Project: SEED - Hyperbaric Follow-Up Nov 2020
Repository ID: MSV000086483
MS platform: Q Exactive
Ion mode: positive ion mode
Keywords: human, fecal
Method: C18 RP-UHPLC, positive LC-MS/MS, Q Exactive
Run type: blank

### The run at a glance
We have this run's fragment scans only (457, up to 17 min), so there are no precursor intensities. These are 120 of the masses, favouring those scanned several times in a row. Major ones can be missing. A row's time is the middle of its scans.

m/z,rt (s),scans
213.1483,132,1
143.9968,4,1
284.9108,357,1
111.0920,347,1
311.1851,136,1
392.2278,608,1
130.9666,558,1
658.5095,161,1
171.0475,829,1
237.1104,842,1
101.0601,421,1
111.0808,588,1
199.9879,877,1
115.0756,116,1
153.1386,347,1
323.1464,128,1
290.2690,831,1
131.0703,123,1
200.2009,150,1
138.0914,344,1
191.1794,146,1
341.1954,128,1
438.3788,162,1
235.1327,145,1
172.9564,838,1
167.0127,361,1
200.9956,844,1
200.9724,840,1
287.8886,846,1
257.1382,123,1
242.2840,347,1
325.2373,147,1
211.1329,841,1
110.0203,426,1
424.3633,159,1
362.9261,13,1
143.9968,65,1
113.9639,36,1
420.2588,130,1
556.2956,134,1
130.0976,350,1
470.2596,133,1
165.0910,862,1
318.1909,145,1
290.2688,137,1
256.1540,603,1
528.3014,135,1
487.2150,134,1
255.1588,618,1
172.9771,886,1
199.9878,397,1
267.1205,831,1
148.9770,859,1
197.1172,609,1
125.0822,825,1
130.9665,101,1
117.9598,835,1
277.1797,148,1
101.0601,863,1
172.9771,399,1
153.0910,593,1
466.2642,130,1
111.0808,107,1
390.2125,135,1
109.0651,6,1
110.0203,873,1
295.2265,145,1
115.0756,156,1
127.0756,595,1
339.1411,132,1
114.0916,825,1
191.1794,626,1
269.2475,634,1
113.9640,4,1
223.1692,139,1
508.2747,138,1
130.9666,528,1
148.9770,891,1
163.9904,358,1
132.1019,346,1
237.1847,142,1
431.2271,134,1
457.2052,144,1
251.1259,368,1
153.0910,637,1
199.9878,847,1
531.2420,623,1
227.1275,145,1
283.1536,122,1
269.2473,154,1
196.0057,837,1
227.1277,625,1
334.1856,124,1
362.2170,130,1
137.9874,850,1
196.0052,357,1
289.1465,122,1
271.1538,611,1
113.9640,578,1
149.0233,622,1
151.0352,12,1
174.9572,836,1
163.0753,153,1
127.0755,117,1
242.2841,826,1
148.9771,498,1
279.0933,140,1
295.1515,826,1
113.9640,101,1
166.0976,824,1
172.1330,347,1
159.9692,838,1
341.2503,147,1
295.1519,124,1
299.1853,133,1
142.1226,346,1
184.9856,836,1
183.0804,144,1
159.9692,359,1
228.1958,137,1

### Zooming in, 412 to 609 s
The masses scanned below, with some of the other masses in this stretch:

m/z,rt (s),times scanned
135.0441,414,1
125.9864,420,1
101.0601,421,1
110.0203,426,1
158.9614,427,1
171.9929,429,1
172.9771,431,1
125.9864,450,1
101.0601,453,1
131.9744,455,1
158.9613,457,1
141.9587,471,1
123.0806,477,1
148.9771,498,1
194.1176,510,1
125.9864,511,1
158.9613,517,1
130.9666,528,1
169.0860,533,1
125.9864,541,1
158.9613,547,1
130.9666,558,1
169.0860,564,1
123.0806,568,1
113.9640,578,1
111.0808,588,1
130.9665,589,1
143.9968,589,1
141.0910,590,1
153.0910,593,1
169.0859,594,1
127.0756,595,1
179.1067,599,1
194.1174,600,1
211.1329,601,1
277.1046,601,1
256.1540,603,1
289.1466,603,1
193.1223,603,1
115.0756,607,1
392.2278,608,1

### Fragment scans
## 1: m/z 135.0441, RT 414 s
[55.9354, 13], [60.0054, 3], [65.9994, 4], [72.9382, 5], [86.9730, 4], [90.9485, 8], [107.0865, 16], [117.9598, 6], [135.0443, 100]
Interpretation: Best ion formula, uncertain: C8H7O2+.

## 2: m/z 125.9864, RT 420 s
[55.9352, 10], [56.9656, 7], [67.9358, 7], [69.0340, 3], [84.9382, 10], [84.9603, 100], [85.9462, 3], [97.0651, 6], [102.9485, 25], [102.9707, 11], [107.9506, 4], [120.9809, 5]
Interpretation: Likely inorganic or metal-containing ion. This scan alone may not settle the call.

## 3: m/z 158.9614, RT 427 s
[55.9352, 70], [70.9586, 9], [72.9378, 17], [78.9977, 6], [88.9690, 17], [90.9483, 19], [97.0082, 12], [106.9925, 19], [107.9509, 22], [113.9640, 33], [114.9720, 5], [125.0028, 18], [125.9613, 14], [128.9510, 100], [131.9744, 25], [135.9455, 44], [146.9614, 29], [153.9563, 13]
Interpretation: Likely salt cluster ion.

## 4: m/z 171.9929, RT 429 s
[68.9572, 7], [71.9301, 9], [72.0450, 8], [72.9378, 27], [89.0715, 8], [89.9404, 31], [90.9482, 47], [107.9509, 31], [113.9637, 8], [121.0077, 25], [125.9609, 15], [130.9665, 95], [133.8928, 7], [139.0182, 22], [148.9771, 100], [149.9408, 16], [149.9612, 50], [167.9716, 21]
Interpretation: Likely inorganic or metal-containing ion.

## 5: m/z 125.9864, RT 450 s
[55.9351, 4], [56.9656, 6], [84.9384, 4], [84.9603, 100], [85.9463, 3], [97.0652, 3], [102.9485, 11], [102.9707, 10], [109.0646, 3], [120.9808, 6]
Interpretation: Likely calcium adduct ion: CaC3H4NO2+.

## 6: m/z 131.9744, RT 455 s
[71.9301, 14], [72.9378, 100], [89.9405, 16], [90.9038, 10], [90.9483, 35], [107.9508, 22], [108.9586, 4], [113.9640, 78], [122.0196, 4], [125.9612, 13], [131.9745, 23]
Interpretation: Likely inorganic or metal-containing ion.

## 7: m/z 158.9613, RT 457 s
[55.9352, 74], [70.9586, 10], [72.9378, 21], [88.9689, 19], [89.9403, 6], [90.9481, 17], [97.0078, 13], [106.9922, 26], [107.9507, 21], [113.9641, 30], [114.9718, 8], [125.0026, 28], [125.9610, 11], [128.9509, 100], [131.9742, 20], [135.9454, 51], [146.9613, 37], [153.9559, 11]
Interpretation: Likely salt cluster ion.

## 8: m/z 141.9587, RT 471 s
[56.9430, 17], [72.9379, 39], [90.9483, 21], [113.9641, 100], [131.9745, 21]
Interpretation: Likely inorganic or metal-containing ion.

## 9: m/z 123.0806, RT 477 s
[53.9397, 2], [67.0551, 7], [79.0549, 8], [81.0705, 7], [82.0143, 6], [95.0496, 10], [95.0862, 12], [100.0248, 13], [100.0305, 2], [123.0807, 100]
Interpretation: Precursor loses CO to 95.0862, C2H4 to 95.0496, C2H2O to 81.0705. Peaks explained: 95.0862 C7H11+, 95.0496 C6H7O+, 79.0549 C6H7+. Likely formula C8H10O ([M+H]+, ion C8H11O+).
Chance of each structure for C8H10O [M+H]+: 4-Ethylphenol, CCc1ccc(O)cc1 (0.16) | 2-Ethylphenol, CCc1ccccc1O (0.05) | 3-Ethylphenol, CCc1cccc(O)c1 (0.05) | something else (0.74)

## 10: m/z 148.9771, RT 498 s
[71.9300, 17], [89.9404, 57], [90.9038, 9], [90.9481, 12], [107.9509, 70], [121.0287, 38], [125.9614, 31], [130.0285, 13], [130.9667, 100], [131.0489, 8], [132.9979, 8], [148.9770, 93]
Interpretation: Likely inorganic or metal-containing ion.

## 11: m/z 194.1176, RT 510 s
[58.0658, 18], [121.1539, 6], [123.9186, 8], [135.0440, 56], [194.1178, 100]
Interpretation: Fragments: 135.0440 C8H7O2+, 58.0658 C3H8N+. Likely formula C11H15NO2 ([M+H]+, ion C11H16NO2+).
Chance of each structure for C11H15NO2 [M+H]+: 1,3-Benzodioxolylbutanamine, CCC(N)Cc1ccc2c(c1)OCO2 (0.18) | 3-[[ethyl(methyl)amino]methyl]benzoic acid, CCN(C)Cc1cccc(C(=O)O)c1 (0.04) | CNC(C)Cc1cccc(C(=O)O)c1 (in silico) (0.03) | something else (0.75)

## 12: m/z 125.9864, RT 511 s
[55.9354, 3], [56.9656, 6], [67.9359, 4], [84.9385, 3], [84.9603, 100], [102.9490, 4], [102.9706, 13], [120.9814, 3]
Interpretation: Likely calcium adduct ion: CaC3H4NO2+.

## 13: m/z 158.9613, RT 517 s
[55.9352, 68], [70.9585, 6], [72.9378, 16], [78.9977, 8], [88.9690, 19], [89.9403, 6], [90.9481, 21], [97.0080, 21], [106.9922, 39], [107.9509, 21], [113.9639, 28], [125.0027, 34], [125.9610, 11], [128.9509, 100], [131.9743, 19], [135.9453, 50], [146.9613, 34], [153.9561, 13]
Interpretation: Likely salt cluster ion.

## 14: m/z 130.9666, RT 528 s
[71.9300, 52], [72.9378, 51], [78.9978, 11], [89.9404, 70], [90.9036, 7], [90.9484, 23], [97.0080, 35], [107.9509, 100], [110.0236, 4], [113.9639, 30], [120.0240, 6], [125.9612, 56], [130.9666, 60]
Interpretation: Likely inorganic or metal-containing ion.

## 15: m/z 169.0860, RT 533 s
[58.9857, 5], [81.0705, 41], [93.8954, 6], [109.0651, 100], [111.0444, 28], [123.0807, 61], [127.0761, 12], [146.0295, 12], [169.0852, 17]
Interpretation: Fragments: 127.0761 C7H11O2+, 123.0807 C8H11O+, 111.0444 C6H7O2+, 109.0651 C7H9O+, 81.0705 C6H9+. Likely formula C9H12O3 ([M+H]+, ion C9H13O3+).
Chance of each structure for C9H12O3 [M+H]+: 3-methyl-2-(3-oxobutyl)-2H-furan-5-one, CC(=O)CCC1OC(=O)C=C1C (0.16) | CC(=O)CCC1=C(C)COC1=O (in silico) (0.08) | 3,5-dimethyl-5-(2-oxopropyl)furan-2-one, CC(=O)CC1(C)C=C(C)C(=O)O1 (0.05) | 2-(3-oxobutyl)cyclopentane-1,3-dione, CC(=O)CCC1C(=O)CCC1=O (0.03) | something else (0.68)

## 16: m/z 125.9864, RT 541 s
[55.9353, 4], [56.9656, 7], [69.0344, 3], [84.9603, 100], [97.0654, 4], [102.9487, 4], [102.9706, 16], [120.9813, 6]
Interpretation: Likely calcium adduct ion: CaC3H4NO2+.

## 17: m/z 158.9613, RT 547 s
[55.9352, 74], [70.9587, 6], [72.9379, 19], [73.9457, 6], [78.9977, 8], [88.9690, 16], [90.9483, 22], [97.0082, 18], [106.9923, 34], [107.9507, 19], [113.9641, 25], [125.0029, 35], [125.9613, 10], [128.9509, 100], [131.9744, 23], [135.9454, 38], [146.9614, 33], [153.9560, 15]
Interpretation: Likely salt cluster ion.

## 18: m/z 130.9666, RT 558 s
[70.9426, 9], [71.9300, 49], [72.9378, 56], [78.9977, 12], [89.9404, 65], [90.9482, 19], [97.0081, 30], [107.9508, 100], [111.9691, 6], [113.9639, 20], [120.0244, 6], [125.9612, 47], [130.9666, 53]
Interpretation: Likely inorganic or metal-containing ion.

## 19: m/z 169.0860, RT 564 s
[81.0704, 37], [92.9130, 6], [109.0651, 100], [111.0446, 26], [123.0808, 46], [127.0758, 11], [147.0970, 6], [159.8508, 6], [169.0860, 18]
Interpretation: Assigned ions: 123.0808 C8H11O+, 111.0446 C6H7O2+, 109.0651 C7H9O+, 81.0704 C6H9+. Likely formula C9H12O3 ([M+H]+, ion C9H13O3+).
Chance of each structure for C9H12O3 [M+H]+: 3-methyl-2-(3-oxobutyl)-2H-furan-5-one, CC(=O)CCC1OC(=O)C=C1C (0.23) | 3,5-dimethyl-5-(2-oxopropyl)furan-2-one, CC(=O)CC1(C)C=C(C)C(=O)O1 (0.10) | CC(=O)CCC1=C(C)COC1=O (in silico) (0.05) | something else (0.62)

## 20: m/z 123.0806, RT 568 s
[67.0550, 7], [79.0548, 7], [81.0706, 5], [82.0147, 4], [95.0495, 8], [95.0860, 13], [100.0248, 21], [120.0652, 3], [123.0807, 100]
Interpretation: Precursor loses CO to 95.0860, C2H4 to 95.0495, C2H2O to 81.0706. Assigned ions: 95.0860 C7H11+, 95.0495 C6H7O+, 81.0706 C6H9+, 79.0548 C6H7+, 67.0550 C5H7+. Likely formula C8H10O ([M+H]+, ion C8H11O+).
Chance of each structure for C8H10O [M+H]+: 4-Ethylphenol, CCc1ccc(O)cc1 (0.03) | 1-Phenylethanol, CC(O)c1ccccc1 (0.03) | 2-Ethylphenol, CCc1ccccc1O (0.03) | 2-Methylbenzyl alcohol, Cc1ccccc1CO (0.03) | something else (0.88)

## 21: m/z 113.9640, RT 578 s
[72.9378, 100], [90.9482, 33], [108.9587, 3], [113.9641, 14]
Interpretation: Likely iron adduct ion: FeC2H4NO+.

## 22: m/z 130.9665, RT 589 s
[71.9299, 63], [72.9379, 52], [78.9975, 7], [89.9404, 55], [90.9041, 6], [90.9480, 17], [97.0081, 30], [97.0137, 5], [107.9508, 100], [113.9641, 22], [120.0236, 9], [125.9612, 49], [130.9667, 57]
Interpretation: Likely inorganic or metal-containing ion.

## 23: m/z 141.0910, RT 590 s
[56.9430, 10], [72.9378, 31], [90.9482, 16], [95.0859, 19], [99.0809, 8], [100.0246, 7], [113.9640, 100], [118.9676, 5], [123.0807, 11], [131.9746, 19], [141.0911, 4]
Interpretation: Precursor loses H2O to 123.0807, CH2O2 to 95.0859. Assigned product ions: 123.0807 C8H11O+, 99.0809 C6H11O+, 95.0859 C7H11+. Likely formula C8H12O2 ([M+H]+, ion C8H13O2+). Much of the strong signal is not assigned to this ion.

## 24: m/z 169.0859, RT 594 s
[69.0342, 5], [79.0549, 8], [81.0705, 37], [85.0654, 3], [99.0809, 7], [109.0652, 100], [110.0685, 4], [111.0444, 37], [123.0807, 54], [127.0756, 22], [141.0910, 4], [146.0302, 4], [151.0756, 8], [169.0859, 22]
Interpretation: Assigned product ions: 123.0807 C8H11O+, 111.0444 C6H7O2+, 109.0652 C7H9O+. Likely formula C9H12O3 ([M+H]+, ion C9H13O3+).
Chance of each structure for C9H12O3 [M+H]+: 3-methyl-2-(3-oxobutyl)-2H-furan-5-one, CC(=O)CCC1OC(=O)C=C1C (0.09) | 3,5-dimethyl-5-(2-oxopropyl)furan-2-one, CC(=O)CC1(C)C=C(C)C(=O)O1 (0.05) | CC(=O)CCC1=C(C)COC1=O (in silico) (0.04) | something else (0.82)

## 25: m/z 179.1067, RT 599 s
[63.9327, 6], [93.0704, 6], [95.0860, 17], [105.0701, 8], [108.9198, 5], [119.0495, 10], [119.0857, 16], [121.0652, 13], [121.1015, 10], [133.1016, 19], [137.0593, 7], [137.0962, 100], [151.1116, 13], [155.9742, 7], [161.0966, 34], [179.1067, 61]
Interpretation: Peaks explained: 161.0966 C11H13O+, 137.0962 C9H13O+, 133.1016 C10H13+, 95.0860 C7H11+. The ion is C11H15O2+. Likely class: Organooxygen compounds.

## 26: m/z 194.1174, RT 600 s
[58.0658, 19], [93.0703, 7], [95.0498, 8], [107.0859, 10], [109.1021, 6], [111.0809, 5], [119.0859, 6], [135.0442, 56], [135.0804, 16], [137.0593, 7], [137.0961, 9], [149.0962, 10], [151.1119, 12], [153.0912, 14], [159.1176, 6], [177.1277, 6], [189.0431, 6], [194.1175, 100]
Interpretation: Assigned product ions: 153.0912 C9H13O2+, 151.1119 C10H15O+, 149.0962 C10H13O+, 135.0804 C9H11O+, 135.0442 C8H7O2+, 58.0658 C3H8N+. The ion is C11H16NO2+.
Chance of each structure: 1,3-Benzodioxolylbutanamine, CCC(N)Cc1ccc2c(c1)OCO2 as [M+H]+ (0.19) | 3,4-Methylenedioxy-N-methylamphetamine (MDMA), CNC(C)Cc1ccc2c(c1)OCO2 as [M+H]+ (0.05) | (4-carboxyphenyl)methyl-trimethylazanium, C[N+](C)(C)Cc1ccc(C(=O)O)cc1 as [M]+ (0.04) | something else (0.72)

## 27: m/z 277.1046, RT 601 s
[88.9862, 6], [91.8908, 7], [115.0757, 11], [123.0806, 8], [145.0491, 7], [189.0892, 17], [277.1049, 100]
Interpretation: Peaks explained: 189.0892 C10H14NaO2+, 145.0491 C6H9O4+, 123.0806 C8H11O+, 115.0757 C6H11O2+. Best ion formula, uncertain: C13H18NaO5+.

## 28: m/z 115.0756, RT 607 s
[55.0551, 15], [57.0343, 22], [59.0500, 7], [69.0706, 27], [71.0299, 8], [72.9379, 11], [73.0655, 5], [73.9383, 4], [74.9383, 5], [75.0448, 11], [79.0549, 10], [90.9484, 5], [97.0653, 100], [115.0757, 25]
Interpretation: Assigned ions: 97.0653 C6H9O+, 69.0706 C5H9+. Likely formula C6H10O2 ([M+H]+, ion C6H11O2+).
Chance of each structure for C6H10O2 [M+H]+: Hexane-2,5-dione, CC(=O)CCC(C)=O (0.09) | 4-hydroxyhex-4-en-2-one, CC=C(O)CC(C)=O (0.08) | 1-prop-1-en-2-yloxypropan-2-one, C=C(C)OCC(C)=O (0.04) | something else (0.79)

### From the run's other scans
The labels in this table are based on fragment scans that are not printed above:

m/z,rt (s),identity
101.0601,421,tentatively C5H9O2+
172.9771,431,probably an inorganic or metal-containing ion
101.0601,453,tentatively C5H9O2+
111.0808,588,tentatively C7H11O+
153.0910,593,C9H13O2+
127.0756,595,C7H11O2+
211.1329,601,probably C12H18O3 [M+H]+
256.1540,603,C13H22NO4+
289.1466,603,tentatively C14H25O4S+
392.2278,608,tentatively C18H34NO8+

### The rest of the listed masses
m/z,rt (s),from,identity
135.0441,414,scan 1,tentatively C8H7O2+
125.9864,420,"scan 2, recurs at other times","probably an inorganic or metal-containing ion (perhaps background, or a peak's tail)"
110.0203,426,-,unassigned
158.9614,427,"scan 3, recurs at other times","probably a salt cluster ion (perhaps background, or a peak's tail)"
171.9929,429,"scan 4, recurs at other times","probably an inorganic or metal-containing ion (perhaps background, or a peak's tail)"
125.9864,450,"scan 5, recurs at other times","probably a calcium adduct ion (perhaps background, or a peak's tail)"
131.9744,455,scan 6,probably an inorganic or metal-containing ion
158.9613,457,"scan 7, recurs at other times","probably a salt cluster ion (perhaps background, or a peak's tail)"
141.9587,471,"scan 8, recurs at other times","probably an inorganic or metal-containing ion (perhaps background, or a peak's tail)"
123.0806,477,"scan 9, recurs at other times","probably C8H10O [M+H]+ (perhaps background, or a peak's tail)"
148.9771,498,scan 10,probably an inorganic or metal-containing ion
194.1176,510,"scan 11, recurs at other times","probably C11H15NO2 [M+H]+ (perhaps background, or a peak's tail)"
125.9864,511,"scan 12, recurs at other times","probably a calcium adduct ion (perhaps background, or a peak's tail)"
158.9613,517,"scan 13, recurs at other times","probably a salt cluster ion (perhaps background, or a peak's tail)"
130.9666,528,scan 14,probably an inorganic or metal-containing ion
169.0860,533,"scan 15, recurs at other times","probably C9H12O3 [M+H]+ (perhaps background, or a peak's tail)"
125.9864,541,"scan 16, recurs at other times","probably a calcium adduct ion (perhaps background, or a peak's tail)"
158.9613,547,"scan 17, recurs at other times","probably a salt cluster ion (perhaps background, or a peak's tail)"
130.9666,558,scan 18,probably an inorganic or metal-containing ion
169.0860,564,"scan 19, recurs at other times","probably C9H12O3 [M+H]+ (perhaps background, or a peak's tail)"
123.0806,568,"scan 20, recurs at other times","probably C8H10O [M+H]+ (perhaps background, or a peak's tail)"
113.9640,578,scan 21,probably an iron adduct ion
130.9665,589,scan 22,probably an inorganic or metal-containing ion
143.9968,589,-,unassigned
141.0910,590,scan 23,probably C8H12O2 [M+H]+ (the spectrum may be mixed)
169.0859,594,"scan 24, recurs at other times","probably C9H12O3 [M+H]+ (perhaps background, or a peak's tail)"
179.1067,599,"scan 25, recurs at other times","C11H15O2+ (perhaps background, or a peak's tail)"
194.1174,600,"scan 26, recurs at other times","C11H16NO2+ (perhaps background, or a peak's tail)"
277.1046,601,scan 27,tentatively C13H18NaO5+
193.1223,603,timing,probably [M+H-H2O]+ of the molecule that gives 211.1329 (C12H18O3)
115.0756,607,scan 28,probably C6H10O2 [M+H]+

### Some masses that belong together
- At 601 s, 2 masses probably come from one molecule, C12H18O3: 211.1329 [M+H]+ and 193.1223 [M+H-H2O]+.